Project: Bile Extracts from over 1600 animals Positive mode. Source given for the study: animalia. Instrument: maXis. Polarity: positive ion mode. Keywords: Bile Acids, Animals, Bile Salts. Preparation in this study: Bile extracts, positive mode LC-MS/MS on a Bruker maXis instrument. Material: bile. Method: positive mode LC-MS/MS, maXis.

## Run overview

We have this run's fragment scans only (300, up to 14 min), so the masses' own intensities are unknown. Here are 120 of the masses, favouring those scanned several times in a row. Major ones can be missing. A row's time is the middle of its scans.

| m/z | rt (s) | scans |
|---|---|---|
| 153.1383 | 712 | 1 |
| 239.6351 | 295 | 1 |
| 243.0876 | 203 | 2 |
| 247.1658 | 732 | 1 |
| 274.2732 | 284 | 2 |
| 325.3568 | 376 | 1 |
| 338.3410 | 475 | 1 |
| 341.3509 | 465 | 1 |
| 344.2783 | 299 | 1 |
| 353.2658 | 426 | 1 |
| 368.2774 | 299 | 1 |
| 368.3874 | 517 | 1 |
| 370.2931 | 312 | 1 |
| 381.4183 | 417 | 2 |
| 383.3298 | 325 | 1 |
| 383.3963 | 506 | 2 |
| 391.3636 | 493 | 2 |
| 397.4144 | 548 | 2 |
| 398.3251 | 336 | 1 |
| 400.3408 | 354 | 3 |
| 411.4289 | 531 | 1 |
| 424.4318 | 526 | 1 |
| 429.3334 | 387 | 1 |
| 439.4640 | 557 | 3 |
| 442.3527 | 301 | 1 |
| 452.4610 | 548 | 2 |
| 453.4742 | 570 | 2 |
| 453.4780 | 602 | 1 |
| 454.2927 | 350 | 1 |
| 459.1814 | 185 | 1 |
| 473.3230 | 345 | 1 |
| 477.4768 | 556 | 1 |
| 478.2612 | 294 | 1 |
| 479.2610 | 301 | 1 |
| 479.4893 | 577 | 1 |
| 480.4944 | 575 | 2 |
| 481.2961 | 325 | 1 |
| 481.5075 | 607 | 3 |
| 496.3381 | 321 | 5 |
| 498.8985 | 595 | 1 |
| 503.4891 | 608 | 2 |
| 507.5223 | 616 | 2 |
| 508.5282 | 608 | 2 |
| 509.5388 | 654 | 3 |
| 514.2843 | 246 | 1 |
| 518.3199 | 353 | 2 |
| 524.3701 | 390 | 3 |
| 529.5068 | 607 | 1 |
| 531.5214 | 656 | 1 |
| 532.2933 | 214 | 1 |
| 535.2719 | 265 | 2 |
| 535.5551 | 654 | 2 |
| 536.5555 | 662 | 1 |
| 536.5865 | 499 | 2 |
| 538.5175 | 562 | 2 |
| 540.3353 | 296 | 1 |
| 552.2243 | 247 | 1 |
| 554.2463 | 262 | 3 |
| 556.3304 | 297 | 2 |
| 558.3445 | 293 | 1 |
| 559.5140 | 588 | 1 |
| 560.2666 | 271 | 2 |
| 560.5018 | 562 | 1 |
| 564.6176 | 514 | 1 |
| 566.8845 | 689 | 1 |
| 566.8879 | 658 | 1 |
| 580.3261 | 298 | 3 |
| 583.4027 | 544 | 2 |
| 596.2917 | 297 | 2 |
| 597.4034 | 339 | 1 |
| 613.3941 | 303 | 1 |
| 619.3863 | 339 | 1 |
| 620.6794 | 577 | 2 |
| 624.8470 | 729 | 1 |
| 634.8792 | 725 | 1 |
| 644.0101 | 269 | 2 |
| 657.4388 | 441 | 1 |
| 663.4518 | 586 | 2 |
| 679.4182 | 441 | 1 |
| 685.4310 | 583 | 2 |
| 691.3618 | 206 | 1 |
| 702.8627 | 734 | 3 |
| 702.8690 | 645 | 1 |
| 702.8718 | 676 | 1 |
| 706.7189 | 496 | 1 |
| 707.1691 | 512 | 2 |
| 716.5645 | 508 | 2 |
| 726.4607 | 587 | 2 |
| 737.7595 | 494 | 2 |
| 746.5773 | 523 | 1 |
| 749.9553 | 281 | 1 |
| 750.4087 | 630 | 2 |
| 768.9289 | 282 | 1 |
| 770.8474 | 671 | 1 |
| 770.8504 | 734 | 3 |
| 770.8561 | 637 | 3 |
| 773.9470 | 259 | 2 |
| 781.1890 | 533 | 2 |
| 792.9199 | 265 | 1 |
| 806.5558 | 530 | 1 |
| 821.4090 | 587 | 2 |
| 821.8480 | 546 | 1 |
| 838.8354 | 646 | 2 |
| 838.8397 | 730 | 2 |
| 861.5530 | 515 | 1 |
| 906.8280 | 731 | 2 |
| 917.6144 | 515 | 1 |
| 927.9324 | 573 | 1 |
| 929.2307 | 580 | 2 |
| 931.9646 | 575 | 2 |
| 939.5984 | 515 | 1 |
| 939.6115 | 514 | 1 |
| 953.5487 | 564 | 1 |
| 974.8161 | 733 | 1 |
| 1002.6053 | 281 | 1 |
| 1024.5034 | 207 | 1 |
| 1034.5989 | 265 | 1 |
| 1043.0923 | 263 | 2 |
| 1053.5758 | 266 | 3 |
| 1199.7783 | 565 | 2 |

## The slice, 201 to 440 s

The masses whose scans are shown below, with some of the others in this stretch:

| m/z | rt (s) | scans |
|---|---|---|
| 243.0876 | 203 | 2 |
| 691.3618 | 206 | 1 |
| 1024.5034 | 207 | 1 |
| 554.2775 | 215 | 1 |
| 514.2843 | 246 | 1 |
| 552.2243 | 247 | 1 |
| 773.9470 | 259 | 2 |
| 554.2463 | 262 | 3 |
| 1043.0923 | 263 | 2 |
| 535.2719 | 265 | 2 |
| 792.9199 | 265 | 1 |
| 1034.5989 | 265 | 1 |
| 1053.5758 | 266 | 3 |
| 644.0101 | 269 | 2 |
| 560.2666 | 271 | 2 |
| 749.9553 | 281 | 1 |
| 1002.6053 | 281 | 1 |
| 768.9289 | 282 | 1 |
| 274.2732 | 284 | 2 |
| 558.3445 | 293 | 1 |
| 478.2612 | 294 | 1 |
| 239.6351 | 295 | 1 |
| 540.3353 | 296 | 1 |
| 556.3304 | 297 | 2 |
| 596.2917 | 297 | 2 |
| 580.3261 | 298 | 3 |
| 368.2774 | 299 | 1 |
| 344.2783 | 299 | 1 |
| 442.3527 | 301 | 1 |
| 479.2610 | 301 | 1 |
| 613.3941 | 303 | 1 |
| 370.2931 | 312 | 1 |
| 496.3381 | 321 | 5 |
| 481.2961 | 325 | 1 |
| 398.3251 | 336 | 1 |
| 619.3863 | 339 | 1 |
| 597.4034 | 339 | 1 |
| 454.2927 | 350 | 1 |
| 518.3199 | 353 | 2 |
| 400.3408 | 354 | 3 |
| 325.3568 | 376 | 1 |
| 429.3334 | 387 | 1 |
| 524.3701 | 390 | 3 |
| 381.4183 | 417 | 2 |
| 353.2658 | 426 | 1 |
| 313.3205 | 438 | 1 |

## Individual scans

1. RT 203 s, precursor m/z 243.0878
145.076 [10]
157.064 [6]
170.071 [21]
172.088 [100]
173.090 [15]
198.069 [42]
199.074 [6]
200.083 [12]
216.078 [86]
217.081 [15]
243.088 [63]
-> Neutral formula C12H10N4O2 ([M+H]+); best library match lumichrome, SMILES Cc1cc2nc3[nH]c(=O)[nH]c(=O)c3nc2cc1C. (Organoheterocyclic compounds / Pteridines and derivatives).
Fragment ions: m/z 243.088 C12H11N4O2+ precursor; m/z 216.078 C11H10N3O2+ (HCN lost); m/z 200.083 C11H10N3O+ (HNCO lost); m/z 172.088 C10H10N3+ (C2HNO2 lost); m/z 170.071 C10H8N3+ (C2H3NO2 lost); m/z 145.076 C9H9N2+ (C3H2N2O2 lost)

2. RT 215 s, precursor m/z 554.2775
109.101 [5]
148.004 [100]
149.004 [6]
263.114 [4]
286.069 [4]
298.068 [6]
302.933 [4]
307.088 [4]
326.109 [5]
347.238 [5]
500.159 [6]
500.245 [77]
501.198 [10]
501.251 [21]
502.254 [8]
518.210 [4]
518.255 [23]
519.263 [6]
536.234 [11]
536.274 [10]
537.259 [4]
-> Ion C26H45NNaO8S+, likely [M+Na]+ of C26H45NO8S; structure open. Estimated probability 0.89. Likely class: Steroids and steroid derivatives.
Ranked candidates for C26H45NO8S [M+Na]+: CC(CC(O)C(=O)NCCS(=O)(=O)O)C1CCC2C3C(O)CC4CC(O)CCC4(C)C3CC(O)C12C 0.09; CC(CCC(=O)NCCS(=O)(=O)O)C1CCC2(O)C3C(O)CC4CC(O)CC(O)C4(C)C3CCC12C 0.04; not listed 0.87
Fragment ions: m/z 263.114 C11H19O7+; m/z 149.004 C6H6NaOS+; m/z 109.101 C8H13+

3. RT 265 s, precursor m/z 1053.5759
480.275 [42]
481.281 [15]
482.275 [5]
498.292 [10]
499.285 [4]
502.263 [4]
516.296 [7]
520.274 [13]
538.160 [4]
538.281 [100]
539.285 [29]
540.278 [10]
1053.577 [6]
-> The ion is C52H90N2NaO14S2+. Some main peaks are unassigned, so the spectrum may be mixed.

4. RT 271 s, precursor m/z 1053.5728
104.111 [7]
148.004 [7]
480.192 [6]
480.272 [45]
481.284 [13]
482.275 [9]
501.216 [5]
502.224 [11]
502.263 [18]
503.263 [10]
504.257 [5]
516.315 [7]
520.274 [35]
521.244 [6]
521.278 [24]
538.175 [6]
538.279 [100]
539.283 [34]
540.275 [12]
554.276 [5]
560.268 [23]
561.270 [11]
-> The ion is C52H90N2NaO14S2+. Some main peaks are unassigned, so the spectrum may be mixed.

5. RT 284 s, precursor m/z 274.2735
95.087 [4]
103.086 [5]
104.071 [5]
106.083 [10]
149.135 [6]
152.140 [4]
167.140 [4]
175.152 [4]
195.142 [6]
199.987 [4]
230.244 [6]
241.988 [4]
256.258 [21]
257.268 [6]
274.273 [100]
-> Best ion formula, uncertain: C16H36NO2+.

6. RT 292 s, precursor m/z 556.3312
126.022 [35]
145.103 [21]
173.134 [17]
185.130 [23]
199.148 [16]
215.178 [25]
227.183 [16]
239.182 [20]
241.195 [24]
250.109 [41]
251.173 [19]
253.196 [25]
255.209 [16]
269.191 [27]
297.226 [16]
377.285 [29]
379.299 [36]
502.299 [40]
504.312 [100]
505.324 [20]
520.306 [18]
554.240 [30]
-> The ion is C29H50NO7S+. Estimated probability 0.95.
Fragment ions: m/z 520.306 C29H46NO5S+ (2 H2O lost); m/z 502.299 C29H44NO4S+ (3 H2O lost); m/z 297.226 C18H33OS+; m/z 255.209 C19H27+; m/z 241.195 C18H25+; m/z 239.182 C15H27S+; m/z 227.183 C14H27S+; m/z 215.178 C16H23+; m/z 199.148 C15H19+; m/z 173.134 C13H17+; m/z 145.103 C8H17S+; m/z 126.022 C2H8NO3S+

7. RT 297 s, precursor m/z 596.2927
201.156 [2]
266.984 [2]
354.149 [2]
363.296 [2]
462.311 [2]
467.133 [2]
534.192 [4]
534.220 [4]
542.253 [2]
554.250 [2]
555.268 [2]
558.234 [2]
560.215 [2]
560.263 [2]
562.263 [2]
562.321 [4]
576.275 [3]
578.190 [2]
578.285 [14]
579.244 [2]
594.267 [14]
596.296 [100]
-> Losses from the precursor: H2O to 578.285, C3H6 to 554.250.

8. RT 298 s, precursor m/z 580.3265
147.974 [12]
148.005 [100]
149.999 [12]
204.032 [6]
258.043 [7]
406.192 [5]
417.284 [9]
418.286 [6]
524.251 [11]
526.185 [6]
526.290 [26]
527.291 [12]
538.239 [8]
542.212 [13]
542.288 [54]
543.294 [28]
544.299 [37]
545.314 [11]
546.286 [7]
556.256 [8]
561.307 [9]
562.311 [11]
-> Ion C29H51NNaO7S+, likely [M+Na]+ of C29H51NO7S; structure open. Estimated probability 0.94. Likely class: Steroids and steroid derivatives.
Ranked candidates for C29H51NO7S [M+Na]+: CC(CCCC(C)C1CCC2C3C(O)CC4CC(O)CCC4(C)C3CC(O)C12C)C(=O)NCCS(=O)(=O)O 0.10; CC(CCC(O)C(C)C(=O)NCCS(=O)(=O)O)C1CCC2C3C(O)CC4CC(O)CCC4(C)C3CCC12C (in silico) 0.05; not listed 0.85
Fragment ions: m/z 562.311 C29H49NNaO6S+ (H2O lost); m/z 406.192 C18H32NO7S+; m/z 258.043 C10H12NO5S+; m/z 204.032 C7H10NO4S+; m/z 149.999 C5H5NNaOS+; m/z 148.005 C4H6NO3S+

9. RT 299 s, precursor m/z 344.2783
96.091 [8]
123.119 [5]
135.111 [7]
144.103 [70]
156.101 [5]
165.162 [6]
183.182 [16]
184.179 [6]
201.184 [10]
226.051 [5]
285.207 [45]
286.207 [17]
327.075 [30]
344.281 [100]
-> The ion is C19H38NO4+. Estimated probability 0.96. Likely class: Fatty Acyls.
Fragment ions: m/z 344.281 C19H38NO4+ precursor; m/z 285.207 C16H29O4+ (C3H9N lost); m/z 201.184 C12H25O2+; m/z 165.162 C12H21+; m/z 156.101 C8H14NO2+; m/z 144.103 C7H14NO2+

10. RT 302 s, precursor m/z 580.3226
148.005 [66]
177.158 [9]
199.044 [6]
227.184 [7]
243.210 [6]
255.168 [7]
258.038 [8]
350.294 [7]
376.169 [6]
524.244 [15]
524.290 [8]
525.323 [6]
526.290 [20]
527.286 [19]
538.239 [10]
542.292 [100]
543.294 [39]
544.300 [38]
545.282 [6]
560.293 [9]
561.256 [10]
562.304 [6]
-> The ion is C29H51NNaO7S+. A better scan would help confirm this.

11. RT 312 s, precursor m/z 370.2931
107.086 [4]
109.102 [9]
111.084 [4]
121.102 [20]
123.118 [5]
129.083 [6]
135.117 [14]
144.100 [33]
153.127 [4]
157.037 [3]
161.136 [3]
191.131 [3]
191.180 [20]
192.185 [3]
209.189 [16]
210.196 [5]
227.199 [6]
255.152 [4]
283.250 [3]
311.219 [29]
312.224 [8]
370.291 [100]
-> The ion is C21H40NO4+. Estimated probability 0.99. Likely class: Fatty Acyls.
Fragment ions: m/z 370.291 C21H40NO4+ precursor; m/z 311.219 C18H31O4+ (C3H9N lost); m/z 227.199 C14H27O2+; m/z 209.189 C14H25O+; m/z 191.180 C14H23+; m/z 153.127 C10H17O+; m/z 144.100 C7H14NO2+; m/z 135.117 C10H15+; m/z 121.102 C9H13+; m/z 109.102 C8H13+; m/z 107.086 C8H11+

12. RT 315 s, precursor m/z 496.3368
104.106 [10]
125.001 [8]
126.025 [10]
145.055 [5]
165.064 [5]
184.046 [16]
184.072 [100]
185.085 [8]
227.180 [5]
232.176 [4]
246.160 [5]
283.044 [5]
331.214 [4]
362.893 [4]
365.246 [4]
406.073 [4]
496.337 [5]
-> Lipid: LPC 16:0 (C24H50NO7P, [M+H]+).
Fragment ions: m/z 496.337 C24H51NO7P+ precursor; m/z 365.246 C18H38O5P+; m/z 227.180 C17H23+; m/z 184.072 C5H15NO4P+; m/z 104.106 C5H14NO+

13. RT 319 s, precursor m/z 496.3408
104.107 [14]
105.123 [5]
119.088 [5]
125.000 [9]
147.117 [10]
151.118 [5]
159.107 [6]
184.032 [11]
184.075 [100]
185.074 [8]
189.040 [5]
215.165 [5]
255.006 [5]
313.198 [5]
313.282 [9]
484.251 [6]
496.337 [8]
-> Fragments are those of a lysophosphatidylcholine. Mass fits LPC 16:0, C24H50NO7P, as [M+H]+.
Fragment ions: m/z 496.337 C24H51NO7P+ precursor; m/z 215.165 C12H23O3+; m/z 147.117 C11H15+; m/z 125.000 C2H6O4P+; m/z 104.107 C5H14NO+

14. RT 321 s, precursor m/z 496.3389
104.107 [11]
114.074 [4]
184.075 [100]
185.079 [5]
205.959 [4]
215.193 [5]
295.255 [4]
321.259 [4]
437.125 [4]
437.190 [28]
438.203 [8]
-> The ion is C24H51NO7P+. Estimated probability 0.95. Likely class: Glycerophospholipids.
Fragment ions: m/z 184.075 C12H10NO+; m/z 104.107 C5H14NO+

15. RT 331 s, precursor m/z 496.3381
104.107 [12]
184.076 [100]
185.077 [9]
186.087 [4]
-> The ion is C24H51NO7P+. Estimated probability 0.99.
Fragment ions: m/z 186.087 C5H17NO4P+; m/z 184.076 C12H10NO+; m/z 104.107 C5H14NO+

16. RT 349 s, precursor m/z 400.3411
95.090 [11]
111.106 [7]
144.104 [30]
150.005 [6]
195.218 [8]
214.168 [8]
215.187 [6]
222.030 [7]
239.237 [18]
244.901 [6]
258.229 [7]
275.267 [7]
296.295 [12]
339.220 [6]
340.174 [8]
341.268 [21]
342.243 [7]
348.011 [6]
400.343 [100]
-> The ion is C23H46NO4+.

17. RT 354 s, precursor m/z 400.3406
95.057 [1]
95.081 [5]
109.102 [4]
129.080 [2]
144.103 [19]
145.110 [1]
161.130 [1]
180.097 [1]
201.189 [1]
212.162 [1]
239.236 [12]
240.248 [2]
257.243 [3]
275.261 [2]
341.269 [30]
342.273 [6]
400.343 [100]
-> The ion is C23H46NO4+. Estimated probability 1.00. Likely class: Fatty Acyls.
Fragment ions: m/z 400.343 C23H46NO4+ precursor; m/z 341.269 C20H37O4+ (C3H9N lost); m/z 239.236 C16H31O+; m/z 144.103 C7H14NO2+; m/z 109.102 C8H13+

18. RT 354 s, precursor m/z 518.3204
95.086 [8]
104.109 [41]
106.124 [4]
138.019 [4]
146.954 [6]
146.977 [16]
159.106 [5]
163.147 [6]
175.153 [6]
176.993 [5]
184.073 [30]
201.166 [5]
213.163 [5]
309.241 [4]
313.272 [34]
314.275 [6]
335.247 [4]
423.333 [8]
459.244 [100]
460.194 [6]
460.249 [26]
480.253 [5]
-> [M+Na]+ of LPC 16:0, C24H50NO7P. Estimated probability 0.92.
Fragment ions: m/z 459.244 C21H41NaO7P+ (C3H9N lost); m/z 313.272 C19H37O3+; m/z 138.019 C6H4NO3+; m/z 95.086 C7H11+

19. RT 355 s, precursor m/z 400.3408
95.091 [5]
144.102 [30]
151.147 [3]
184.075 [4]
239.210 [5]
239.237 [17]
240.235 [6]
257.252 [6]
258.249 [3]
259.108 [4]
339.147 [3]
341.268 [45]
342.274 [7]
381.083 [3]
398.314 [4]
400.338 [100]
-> Tentative: CAR 16:0 (C23H46NO4, [M]+). (acylcarnitine).
Fragment ions: m/z 400.338 C23H46NO4+ precursor; m/z 341.268 C20H37O4+ (C3H9N lost); m/z 239.237 C16H31O+; m/z 151.147 C11H19+; m/z 144.102 C7H14NO2+

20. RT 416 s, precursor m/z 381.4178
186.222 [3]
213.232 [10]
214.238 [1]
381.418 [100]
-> Best ion formula, uncertain: C25H53N2+. Estimated probability 0.73. Likely class: Organonitrogen compounds.
Fragment ions: m/z 381.418 C25H53N2+ precursor; m/z 213.232 C13H29N2+; m/z 186.222 C12H28N+

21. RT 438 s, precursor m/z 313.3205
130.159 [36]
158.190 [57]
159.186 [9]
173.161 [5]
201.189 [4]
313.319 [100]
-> The ion is C19H41N2O+. Estimated probability 0.99.
Ranked candidates for C19H40N2O [M+H]+: 1-decyl-3-octylurea, CCCCCCCCCCNC(=O)NCCCCCCCC 0.11; not listed 0.89
Fragment ions: m/z 313.319 C19H41N2O+ precursor; m/z 159.186 C9H23N2+; m/z 158.190 C10H24N+; m/z 130.159 C8H20N+

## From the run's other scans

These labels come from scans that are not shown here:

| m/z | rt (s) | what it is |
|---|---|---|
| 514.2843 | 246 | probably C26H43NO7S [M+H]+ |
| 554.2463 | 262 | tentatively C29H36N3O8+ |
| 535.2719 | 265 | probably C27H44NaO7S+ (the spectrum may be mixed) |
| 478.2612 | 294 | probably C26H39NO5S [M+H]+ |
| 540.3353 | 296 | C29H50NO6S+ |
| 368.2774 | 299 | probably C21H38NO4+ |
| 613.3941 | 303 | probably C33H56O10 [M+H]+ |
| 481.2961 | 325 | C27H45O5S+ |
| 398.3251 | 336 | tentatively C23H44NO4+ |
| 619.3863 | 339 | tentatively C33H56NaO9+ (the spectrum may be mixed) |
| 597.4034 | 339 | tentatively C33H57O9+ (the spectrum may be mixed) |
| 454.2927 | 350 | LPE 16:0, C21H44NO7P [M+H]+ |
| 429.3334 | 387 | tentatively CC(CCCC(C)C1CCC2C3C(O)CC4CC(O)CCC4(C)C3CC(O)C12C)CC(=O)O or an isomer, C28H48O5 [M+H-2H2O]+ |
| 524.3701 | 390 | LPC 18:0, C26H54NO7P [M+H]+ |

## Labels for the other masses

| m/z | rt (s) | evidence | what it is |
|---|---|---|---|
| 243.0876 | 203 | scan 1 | putatively lumichrome, C12H10N4O2 [M+H]+ |
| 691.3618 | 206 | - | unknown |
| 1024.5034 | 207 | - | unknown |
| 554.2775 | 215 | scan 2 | probably C26H45NO8S [M+Na]+ |
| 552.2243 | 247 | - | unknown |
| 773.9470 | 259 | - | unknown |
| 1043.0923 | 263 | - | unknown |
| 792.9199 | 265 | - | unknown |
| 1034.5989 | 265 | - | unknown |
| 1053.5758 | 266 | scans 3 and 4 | probably C52H90N2NaO14S2+ (the spectrum may be mixed) |
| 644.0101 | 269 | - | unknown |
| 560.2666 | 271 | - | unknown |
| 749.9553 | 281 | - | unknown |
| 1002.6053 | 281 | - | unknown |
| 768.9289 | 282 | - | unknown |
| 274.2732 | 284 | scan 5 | tentatively C16H36NO2+ |
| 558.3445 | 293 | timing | probably [M+H]+ of the molecule that gives 580.3261 (C29H51NO7S) |
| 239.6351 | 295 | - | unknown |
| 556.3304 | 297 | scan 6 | C29H50NO7S+ |
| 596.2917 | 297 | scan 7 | unknown |
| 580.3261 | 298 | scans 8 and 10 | probably C29H51NO7S [M+Na]+ |
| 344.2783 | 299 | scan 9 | C19H38NO4+ |
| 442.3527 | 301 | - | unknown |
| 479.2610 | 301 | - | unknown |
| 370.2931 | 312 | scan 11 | C21H40NO4+ |
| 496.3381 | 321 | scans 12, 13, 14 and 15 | LPC 16:0, C24H50NO7P [M+H]+ |
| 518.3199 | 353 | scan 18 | LPC 16:0, C24H50NO7P [M+Na]+ |
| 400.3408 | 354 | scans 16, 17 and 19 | tentatively CAR 16:0 or an isomer, C23H46NO4 [M]+ |
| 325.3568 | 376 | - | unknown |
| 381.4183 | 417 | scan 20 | tentatively C25H53N2+ |
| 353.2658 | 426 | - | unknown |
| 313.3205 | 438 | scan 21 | C19H41N2O+ |

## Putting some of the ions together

- At 298 s, 2 masses probably come from one molecule, C29H51NO7S: 580.3261 [M+Na]+ and 558.3445 [M+H]+.